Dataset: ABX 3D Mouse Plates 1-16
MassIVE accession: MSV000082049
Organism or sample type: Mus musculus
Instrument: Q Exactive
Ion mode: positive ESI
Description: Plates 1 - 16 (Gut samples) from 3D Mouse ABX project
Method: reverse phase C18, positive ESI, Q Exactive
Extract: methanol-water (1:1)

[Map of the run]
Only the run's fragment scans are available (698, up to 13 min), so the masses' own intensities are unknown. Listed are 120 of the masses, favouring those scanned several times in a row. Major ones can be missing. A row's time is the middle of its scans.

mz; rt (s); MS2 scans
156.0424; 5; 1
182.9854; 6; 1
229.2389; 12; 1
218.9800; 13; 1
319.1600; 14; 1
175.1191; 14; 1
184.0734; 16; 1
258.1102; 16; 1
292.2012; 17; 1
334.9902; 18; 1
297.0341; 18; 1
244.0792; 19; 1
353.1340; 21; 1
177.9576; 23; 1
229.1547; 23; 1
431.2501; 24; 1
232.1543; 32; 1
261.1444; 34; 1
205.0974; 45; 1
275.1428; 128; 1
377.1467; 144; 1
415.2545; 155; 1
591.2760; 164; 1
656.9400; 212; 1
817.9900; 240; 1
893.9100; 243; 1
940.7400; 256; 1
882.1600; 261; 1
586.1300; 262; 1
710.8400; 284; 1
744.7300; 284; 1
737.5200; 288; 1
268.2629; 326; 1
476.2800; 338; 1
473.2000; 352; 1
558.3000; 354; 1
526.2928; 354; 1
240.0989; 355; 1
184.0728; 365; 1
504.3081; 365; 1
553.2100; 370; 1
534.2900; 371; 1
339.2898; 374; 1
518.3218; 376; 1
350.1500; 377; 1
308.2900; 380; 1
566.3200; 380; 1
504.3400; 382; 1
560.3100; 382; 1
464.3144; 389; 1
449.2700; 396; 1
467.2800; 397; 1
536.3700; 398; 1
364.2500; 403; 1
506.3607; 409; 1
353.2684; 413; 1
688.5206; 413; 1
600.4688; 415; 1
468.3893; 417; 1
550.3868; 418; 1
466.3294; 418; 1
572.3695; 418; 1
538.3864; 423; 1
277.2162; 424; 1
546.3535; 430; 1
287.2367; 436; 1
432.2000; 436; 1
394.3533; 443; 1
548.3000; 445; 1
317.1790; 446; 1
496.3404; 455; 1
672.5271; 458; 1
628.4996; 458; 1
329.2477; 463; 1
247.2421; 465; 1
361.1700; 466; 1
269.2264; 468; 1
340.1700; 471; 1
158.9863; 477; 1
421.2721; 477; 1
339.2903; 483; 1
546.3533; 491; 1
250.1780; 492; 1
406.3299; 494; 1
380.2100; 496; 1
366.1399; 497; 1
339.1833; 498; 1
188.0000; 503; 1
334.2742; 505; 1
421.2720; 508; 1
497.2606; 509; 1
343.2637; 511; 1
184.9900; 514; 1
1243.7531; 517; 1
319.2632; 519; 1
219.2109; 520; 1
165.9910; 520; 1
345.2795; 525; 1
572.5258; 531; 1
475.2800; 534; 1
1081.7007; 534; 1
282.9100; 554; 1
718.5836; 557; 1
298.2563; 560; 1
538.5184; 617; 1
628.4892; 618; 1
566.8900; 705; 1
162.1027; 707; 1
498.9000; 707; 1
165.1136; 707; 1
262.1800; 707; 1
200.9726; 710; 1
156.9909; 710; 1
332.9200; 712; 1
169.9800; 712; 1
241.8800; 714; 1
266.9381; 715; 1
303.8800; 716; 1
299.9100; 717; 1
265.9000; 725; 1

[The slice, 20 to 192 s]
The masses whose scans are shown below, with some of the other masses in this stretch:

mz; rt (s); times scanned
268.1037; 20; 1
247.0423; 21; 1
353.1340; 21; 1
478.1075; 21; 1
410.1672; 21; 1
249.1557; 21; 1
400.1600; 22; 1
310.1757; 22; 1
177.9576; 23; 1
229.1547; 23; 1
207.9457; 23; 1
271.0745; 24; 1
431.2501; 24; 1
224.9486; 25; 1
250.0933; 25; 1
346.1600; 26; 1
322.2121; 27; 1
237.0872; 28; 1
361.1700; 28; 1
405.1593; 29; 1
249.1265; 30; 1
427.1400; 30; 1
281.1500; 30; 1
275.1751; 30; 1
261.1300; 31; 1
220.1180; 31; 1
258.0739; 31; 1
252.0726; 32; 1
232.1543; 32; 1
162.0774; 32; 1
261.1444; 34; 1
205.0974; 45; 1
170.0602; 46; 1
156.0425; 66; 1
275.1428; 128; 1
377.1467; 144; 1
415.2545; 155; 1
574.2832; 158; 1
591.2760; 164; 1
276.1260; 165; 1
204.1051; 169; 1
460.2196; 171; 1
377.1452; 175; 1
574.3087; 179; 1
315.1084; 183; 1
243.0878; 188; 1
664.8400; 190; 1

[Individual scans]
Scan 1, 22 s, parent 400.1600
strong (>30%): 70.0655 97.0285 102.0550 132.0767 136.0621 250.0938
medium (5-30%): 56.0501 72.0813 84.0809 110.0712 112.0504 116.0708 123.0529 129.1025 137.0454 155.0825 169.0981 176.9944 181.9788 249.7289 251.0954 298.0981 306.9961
Small ions: 136.0621 C5H6N5+, 129.1025 C6H13N2O+, 116.0708 C5H10NO2+, 112.0504 C4H6N3O+, 110.0712 C5H8N3+, 102.0550 C4H8NO2+, 97.0285 C5H5O2+, 84.0809 C5H10N+, 72.0813 C4H10N+, 70.0655 C4H8N+, 56.0501 C3H6N+.

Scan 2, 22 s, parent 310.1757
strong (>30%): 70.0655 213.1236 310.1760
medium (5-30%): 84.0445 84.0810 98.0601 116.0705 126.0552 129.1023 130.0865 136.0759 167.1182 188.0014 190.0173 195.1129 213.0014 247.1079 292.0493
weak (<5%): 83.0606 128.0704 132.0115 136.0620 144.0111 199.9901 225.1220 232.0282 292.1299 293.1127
[M+H]+ of C15H23N3O4; probably Pro-Pro-Pro, O=C(O)C1CCCN1C(=O)C1CCCN1C(=O)C1CCCN1 or a near isomer. Likely class: Polypeptides.
Annotated peaks:
- 70.0655 C4H8N+
- 83.0606 C4H7N2+
- 84.0445 C4H6NO+
- 84.0810 C5H10N+
- 98.0601 C5H8NO+
- 116.0705 C5H10NO2+
- 126.0552 C6H8NO2+
- 128.0704 C6H10NO2+
- 129.1023 C6H13N2O+
- 130.0865 C6H12NO2+
- 136.0759 C8H10NO+
- 167.1182 C9H15N2O+
- 195.1129 C10H15N2O2+
- 213.1236 C10H17N2O3+ loss of C5H7NO
- 247.1079 C13H15N2O3+
- 310.1760 C15H24N3O4+ (precursor)

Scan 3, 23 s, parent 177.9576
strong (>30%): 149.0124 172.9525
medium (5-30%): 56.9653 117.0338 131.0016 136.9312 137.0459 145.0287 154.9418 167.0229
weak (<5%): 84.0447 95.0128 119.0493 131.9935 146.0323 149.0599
Likely metal adduct ion.

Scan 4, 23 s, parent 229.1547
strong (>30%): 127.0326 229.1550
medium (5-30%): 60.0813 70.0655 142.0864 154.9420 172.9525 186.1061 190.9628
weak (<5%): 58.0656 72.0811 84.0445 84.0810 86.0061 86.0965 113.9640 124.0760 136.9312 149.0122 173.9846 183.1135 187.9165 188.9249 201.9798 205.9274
The ion is C11H21N2O3+. This scan alone may not settle the call.

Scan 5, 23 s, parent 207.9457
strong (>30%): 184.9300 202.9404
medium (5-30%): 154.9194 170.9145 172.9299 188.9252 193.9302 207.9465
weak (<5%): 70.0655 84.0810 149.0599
Likely inorganic or metal-containing ion.

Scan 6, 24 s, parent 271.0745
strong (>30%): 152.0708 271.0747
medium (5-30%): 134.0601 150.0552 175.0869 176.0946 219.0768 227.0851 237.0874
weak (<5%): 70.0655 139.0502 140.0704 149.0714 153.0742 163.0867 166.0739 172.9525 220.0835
[M+H]+ of C11H14N2O4S; best candidate, uncertain: Cc1ncc(CO)c(C2NC(C(=O)O)CS2)c1O. Likely class: Carboxylic acids and derivatives.
Annotated peaks:
- 134.0601 C8H8NO+
- 149.0714 C8H9N2O+
- 150.0552 C8H8NO2+
- 152.0708 C8H10NO2+
- 163.0867 C9H11N2O+
- 175.0869 C10H11N2O+ loss of CH4O3S
- 176.0946 C10H12N2O+•
- 219.0768 C11H11N2O3+
- 227.0851 C10H15N2O2S+ loss of CO2
- 237.0874 C11H13N2O4+ loss of H2S
- 271.0747 C11H15N2O4S+ (precursor)
Possible structures for C11H14N2O4S [M+H]+ (probability):
- Cc1ncc(CO)c(C2NC(C(=O)O)CS2)c1O: 0.55
- Cc1ncc(CO)c(C=NC(CS)C(=O)O)c1O (in silico): 0.07
- other: 0.38

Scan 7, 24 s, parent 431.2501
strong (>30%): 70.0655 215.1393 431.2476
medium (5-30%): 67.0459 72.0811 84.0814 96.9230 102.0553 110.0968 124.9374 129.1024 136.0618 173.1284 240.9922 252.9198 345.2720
Small ions: 136.0618 C5H6N5+, 129.1024 C6H13N2O+, 110.0968 C7H12N+, 102.0553 C4H8NO2+, 84.0814 C5H10N+, 72.0811 C4H10N+, 70.0655 C4H8N+. Candidate ion formulas, none certain: C19H35N4O7+ 0.16.

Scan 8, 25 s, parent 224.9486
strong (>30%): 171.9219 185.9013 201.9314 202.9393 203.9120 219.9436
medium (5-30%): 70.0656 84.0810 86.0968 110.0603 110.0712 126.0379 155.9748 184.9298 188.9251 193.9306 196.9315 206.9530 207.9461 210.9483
Likely inorganic or metal-containing ion.

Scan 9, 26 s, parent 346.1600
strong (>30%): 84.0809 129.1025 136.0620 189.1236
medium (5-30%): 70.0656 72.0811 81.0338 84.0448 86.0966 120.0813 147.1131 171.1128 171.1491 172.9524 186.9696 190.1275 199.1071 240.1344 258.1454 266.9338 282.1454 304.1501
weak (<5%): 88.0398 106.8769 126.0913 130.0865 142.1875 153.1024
Ion C14H24N3O7+, likely [M+H]+ of C14H23N3O7; structure open.
Annotated peaks:
- 70.0656 C4H8N+
- 72.0811 C4H10N+
- 81.0338 C5H5O+
- 84.0448 C4H6NO+
- 84.0809 C5H10N+
- 86.0966 C5H12N+
- 120.0813 C8H10N+
- 126.0913 C7H12NO+
- 129.1025 C6H13N2O+
- 147.1131 C6H15N2O2+
- 153.1024 C8H13N2O+
- 171.1128 C8H15N2O2+
- 171.1491 C9H19N2O+
- 189.1236 C8H17N2O3+
- 199.1071 C9H15N2O3+
- 240.1344 C11H18N3O3+
- 258.1454 C11H20N3O4+ loss of C3H4O3
- 282.1454 C13H20N3O4+ loss of CH2O2 + H2O
- 304.1501 C12H22N3O6+ loss of C2H2O
Possible structures for C14H23N3O7 [M+H]+ (probability):
- CC(=O)NCCCCC(NC(=O)C(CC(=O)O)NC(C)=O)C(=O)O (in silico): 0.11
- CC(=O)NC(CCCCNC(=O)CC(NC(C)=O)C(=O)O)C(=O)O (in silico): 0.03
- other: 0.86

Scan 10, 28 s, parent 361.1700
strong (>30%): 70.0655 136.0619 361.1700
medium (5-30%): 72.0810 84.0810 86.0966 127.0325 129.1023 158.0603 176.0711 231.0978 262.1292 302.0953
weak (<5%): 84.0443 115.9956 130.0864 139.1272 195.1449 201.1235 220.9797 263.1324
Small ions: 136.0619 C5H6N5+, 129.1023 C6H13N2O+, 86.0966 C5H12N+, 84.0810 C5H10N+, 72.0810 C4H10N+, 70.0655 C4H8N+.

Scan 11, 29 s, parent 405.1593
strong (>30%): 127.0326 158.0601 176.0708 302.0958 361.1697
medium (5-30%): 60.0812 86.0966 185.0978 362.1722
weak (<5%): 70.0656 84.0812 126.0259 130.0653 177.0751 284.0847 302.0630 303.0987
Tentative composition C13H26N4NaO9+. Another ion of the same compound would help confirm this.
Annotated peaks:
- 60.0812 C3H10N+
- 86.0966 C5H12N+
- 158.0601 C10H8NO+
- 176.0708 C10H10NO2+
- 284.0847 C9H15N3NaO6+
- 302.0958 C9H17N3NaO7+
- 361.1697 C12H26N4NaO7+ loss of CO2

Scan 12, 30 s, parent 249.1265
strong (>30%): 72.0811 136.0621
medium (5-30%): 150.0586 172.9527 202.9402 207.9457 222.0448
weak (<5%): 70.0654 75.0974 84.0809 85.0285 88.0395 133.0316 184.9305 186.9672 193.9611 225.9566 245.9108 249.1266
[M+H]+ of C10H20N2O3S; probably CSCCC(NC(=O)C(N)C(C)C)C(=O)O or a near isomer. Likely class: Carboxylic acids and derivatives. This scan alone may not settle the call.
Annotated peaks:
- 72.0811 C4H10N+
- 150.0586 C5H12NO2S+ loss of C5H9NO
- 249.1266 C10H21N2O3S+ (precursor)

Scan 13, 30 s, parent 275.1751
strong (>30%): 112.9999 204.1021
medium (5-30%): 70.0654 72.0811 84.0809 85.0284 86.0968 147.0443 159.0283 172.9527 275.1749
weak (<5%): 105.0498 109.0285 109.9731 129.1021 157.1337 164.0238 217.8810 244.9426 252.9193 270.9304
Small ions: 86.0968 C5H12N+, 85.0284 C4H5O2+, 84.0809 C5H10N+, 72.0811 C4H10N+, 70.0654 C4H8N+.

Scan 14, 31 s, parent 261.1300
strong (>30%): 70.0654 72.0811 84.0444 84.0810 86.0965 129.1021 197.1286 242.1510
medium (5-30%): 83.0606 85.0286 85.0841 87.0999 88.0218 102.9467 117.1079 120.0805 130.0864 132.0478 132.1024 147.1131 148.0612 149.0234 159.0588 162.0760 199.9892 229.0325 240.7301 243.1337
Small ions: 120.0805 C8H10N+.

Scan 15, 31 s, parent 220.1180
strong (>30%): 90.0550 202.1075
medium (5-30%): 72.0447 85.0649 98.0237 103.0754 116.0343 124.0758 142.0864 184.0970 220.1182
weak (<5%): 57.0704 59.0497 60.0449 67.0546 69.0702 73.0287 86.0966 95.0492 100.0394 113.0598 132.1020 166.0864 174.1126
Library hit: pantothenic acid; C9H17NO5; [M+H]+; CC(C)(CO)C(O)C(=O)NCCC(=O)O. (Organic oxygen compounds / Organooxygen compounds).
Annotated peaks:
- 57.0704 C4H9+
- 59.0497 C3H7O+
- 67.0546 C5H7+
- 69.0702 C5H9+
- 72.0447 C3H6NO+
- 73.0287 C3H5O2+
- 85.0649 C5H9O+
- 86.0966 C5H12N+
- 90.0550 C3H8NO2+
- 95.0492 C6H7O+
- 98.0237 C4H4NO2+
- 100.0394 C4H6NO2+
- 103.0754 C5H11O2+ from *C(O)C(C)(C)CO
- 113.0598 C6H9O2+
- 116.0343 C4H6NO3+ from *C(=O)NCCC(=O)O
- 124.0758 C7H10NO+
- 142.0864 C7H12NO2+ loss of C2H6O3
- 166.0864 C9H12NO2+ loss of 3 H2O
- 174.1126 C8H16NO3+ loss of CH2O2
- 184.0970 C9H14NO3+ loss of 2 H2O
- 202.1075 C9H16NO4+ loss of H2O
- 220.1182 C9H18NO5+ (precursor)

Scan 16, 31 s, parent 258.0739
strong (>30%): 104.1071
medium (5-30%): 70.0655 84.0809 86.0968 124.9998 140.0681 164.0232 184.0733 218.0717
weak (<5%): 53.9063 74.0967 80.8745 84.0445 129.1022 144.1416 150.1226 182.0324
Appears at about the same time as scan 15, and together they fit one molecule, C9H17NO5, as [M+H]+ there and [M+K]+ here. [M+K]+ of C9H17NO5, probably pantothenic acid, CC(C)(CO)C(O)C(=O)NCCC(=O)O. Another ion of the same compound would help confirm this.
Annotated peaks:
- 70.0655 C4H8N+
- 84.0445 C4H6NO+
- 84.0809 C5H10N+
- 86.0968 C5H12N+
- 104.1071 C5H14NO+
- 124.9998 C4H6KO2+

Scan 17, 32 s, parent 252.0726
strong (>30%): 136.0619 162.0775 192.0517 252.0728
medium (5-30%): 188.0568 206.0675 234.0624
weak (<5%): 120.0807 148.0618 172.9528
[M+H]+ of C9H9N5O4, probably 2-(9H-purin-6-ylamino)butanedioic acid, O=C(O)CC(Nc1ncnc2[nH]cnc12)C(=O)O. Likely class: Carboxylic acids and derivatives.
Annotated peaks:
- 136.0619 C5H6N5+ protonated adenine
- 148.0618 C6H6N5+
- 162.0775 C7H8N5+ loss of C2H2O4
- 188.0568 C8H6N5O+ loss of CH2O2 + H2O
- 192.0517 C7H6N5O2+ from *C(Nc1ncnc2[nH]cnc12)C(=O)O
- 206.0675 C8H8N5O2+ loss of CH2O2
- 234.0624 C9H8N5O3+ loss of H2O
- 252.0728 C9H10N5O4+ (precursor)
Possible structures for C9H9N5O4 [M+H]+ (probability):
- 2-(9H-purin-6-ylamino)butanedioic acid, O=C(O)CC(Nc1ncnc2[nH]cnc12)C(=O)O: 0.70
- other: 0.30

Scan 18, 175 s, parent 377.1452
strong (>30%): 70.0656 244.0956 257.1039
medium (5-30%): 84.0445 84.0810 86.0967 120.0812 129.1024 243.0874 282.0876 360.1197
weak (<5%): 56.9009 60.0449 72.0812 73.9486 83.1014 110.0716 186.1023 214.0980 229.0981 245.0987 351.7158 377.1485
[M+H]+ of C17H20N4O6, probably Riboflavin, Cc1cc2nc3c(=O)[nH]c(=O)nc-3n(CC(O)C(O)C(O)CO)c2cc1C. Likely class: Pteridines and derivatives.
Annotated peaks:
- 70.0656 C4H8N+
- 84.0445 C4H6NO+
- 84.0810 C5H10N+
- 86.0967 C5H12N+
- 120.0812 C8H10N+
- 129.1024 C6H13N2O+
- 186.1023 C11H12N3+
- 257.1039 C13H13N4O2+ from *Cn1c2nc(=O)[nH]c(=O)c-2nc2cc(C)c(C)cc21
- 282.0876 C15H12N3O3+
- 360.1197 C17H18N3O6+ loss of NH3
- 377.1485 C17H21N4O6+ (precursor)
Possible structures for C17H20N4O6 [M+H]+ (probability):
- Riboflavin, Cc1cc2nc3c(=O)[nH]c(=O)nc-3n(CC(O)C(O)C(O)CO)c2cc1C: 0.76
- other: 0.24

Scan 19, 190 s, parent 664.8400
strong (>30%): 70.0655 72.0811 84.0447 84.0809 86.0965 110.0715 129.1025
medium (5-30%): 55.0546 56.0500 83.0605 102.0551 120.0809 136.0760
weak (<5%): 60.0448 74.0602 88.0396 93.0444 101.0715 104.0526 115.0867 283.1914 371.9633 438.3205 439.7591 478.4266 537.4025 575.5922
Small ions: 136.0760 C8H10NO+, 129.1025 C6H13N2O+, 120.0809 C8H10N+, 110.0715 C5H8N3+, 102.0551 C4H8NO2+, 86.0965 C5H12N+, 84.0809 C5H10N+, 84.0447 C4H6NO+, 83.0605 C4H7N2+, 72.0811 C4H10N+, 70.0655 C4H8N+, 56.0500 C3H6N+, 55.0546 C4H7+.

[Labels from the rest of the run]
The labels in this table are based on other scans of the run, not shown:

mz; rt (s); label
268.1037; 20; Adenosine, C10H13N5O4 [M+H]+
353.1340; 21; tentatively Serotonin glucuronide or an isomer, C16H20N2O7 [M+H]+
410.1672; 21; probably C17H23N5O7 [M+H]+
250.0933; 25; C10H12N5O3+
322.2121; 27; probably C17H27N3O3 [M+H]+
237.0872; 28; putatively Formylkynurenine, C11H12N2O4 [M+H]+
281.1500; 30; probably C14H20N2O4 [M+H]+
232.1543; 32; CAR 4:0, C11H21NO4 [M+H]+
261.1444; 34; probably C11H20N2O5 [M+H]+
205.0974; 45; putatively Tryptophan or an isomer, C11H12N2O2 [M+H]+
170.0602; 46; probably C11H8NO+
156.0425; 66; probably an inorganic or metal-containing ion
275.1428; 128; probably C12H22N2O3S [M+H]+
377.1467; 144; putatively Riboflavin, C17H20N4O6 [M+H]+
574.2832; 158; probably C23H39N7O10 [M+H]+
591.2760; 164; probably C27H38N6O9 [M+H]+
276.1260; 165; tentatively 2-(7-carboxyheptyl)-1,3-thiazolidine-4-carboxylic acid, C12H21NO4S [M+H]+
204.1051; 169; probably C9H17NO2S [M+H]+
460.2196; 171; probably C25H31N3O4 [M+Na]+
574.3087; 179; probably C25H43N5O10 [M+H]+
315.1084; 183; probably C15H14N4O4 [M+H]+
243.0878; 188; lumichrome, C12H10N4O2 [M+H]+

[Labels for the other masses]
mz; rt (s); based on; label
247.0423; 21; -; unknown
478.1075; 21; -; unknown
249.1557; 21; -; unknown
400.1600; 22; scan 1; unknown
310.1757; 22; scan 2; likely Pro-Pro-Pro or an isomer, C15H23N3O4 [M+H]+
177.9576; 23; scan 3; probably a metal adduct ion
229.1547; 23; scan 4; probably C11H21N2O3+
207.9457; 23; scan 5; probably an inorganic or metal-containing ion
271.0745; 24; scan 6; tentatively Cc1ncc(CO)c(C2NC(C(=O)O)CS2)c1O, C11H14N2O4S [M+H]+
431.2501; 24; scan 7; unknown
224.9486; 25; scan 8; probably an inorganic or metal-containing ion
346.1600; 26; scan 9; probably C14H23N3O7 [M+H]+
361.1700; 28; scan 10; unknown
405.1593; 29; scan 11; tentatively C13H26N4NaO9+
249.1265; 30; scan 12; likely CSCCC(NC(=O)C(N)C(C)C)C(=O)O or an isomer, C10H20N2O3S [M+H]+
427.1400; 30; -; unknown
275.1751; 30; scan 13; unknown
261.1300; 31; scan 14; unknown
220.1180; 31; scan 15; putatively pantothenic acid, C9H17NO5 [M+H]+
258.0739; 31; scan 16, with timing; probably [M+K]+ of the molecule that gives 220.1180 (putatively pantothenic acid)
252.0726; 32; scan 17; likely 2-(9H-purin-6-ylamino)butanedioic acid, C9H9N5O4 [M+H]+
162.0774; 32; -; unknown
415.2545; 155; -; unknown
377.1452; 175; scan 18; likely Riboflavin, C17H20N4O6 [M+H]+
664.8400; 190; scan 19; unknown

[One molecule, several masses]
- At 31 s, 2 masses probably come from one molecule, putatively pantothenic acid (C9H17NO5): 220.1180 [M+H]+ and 258.0739 [M+K]+.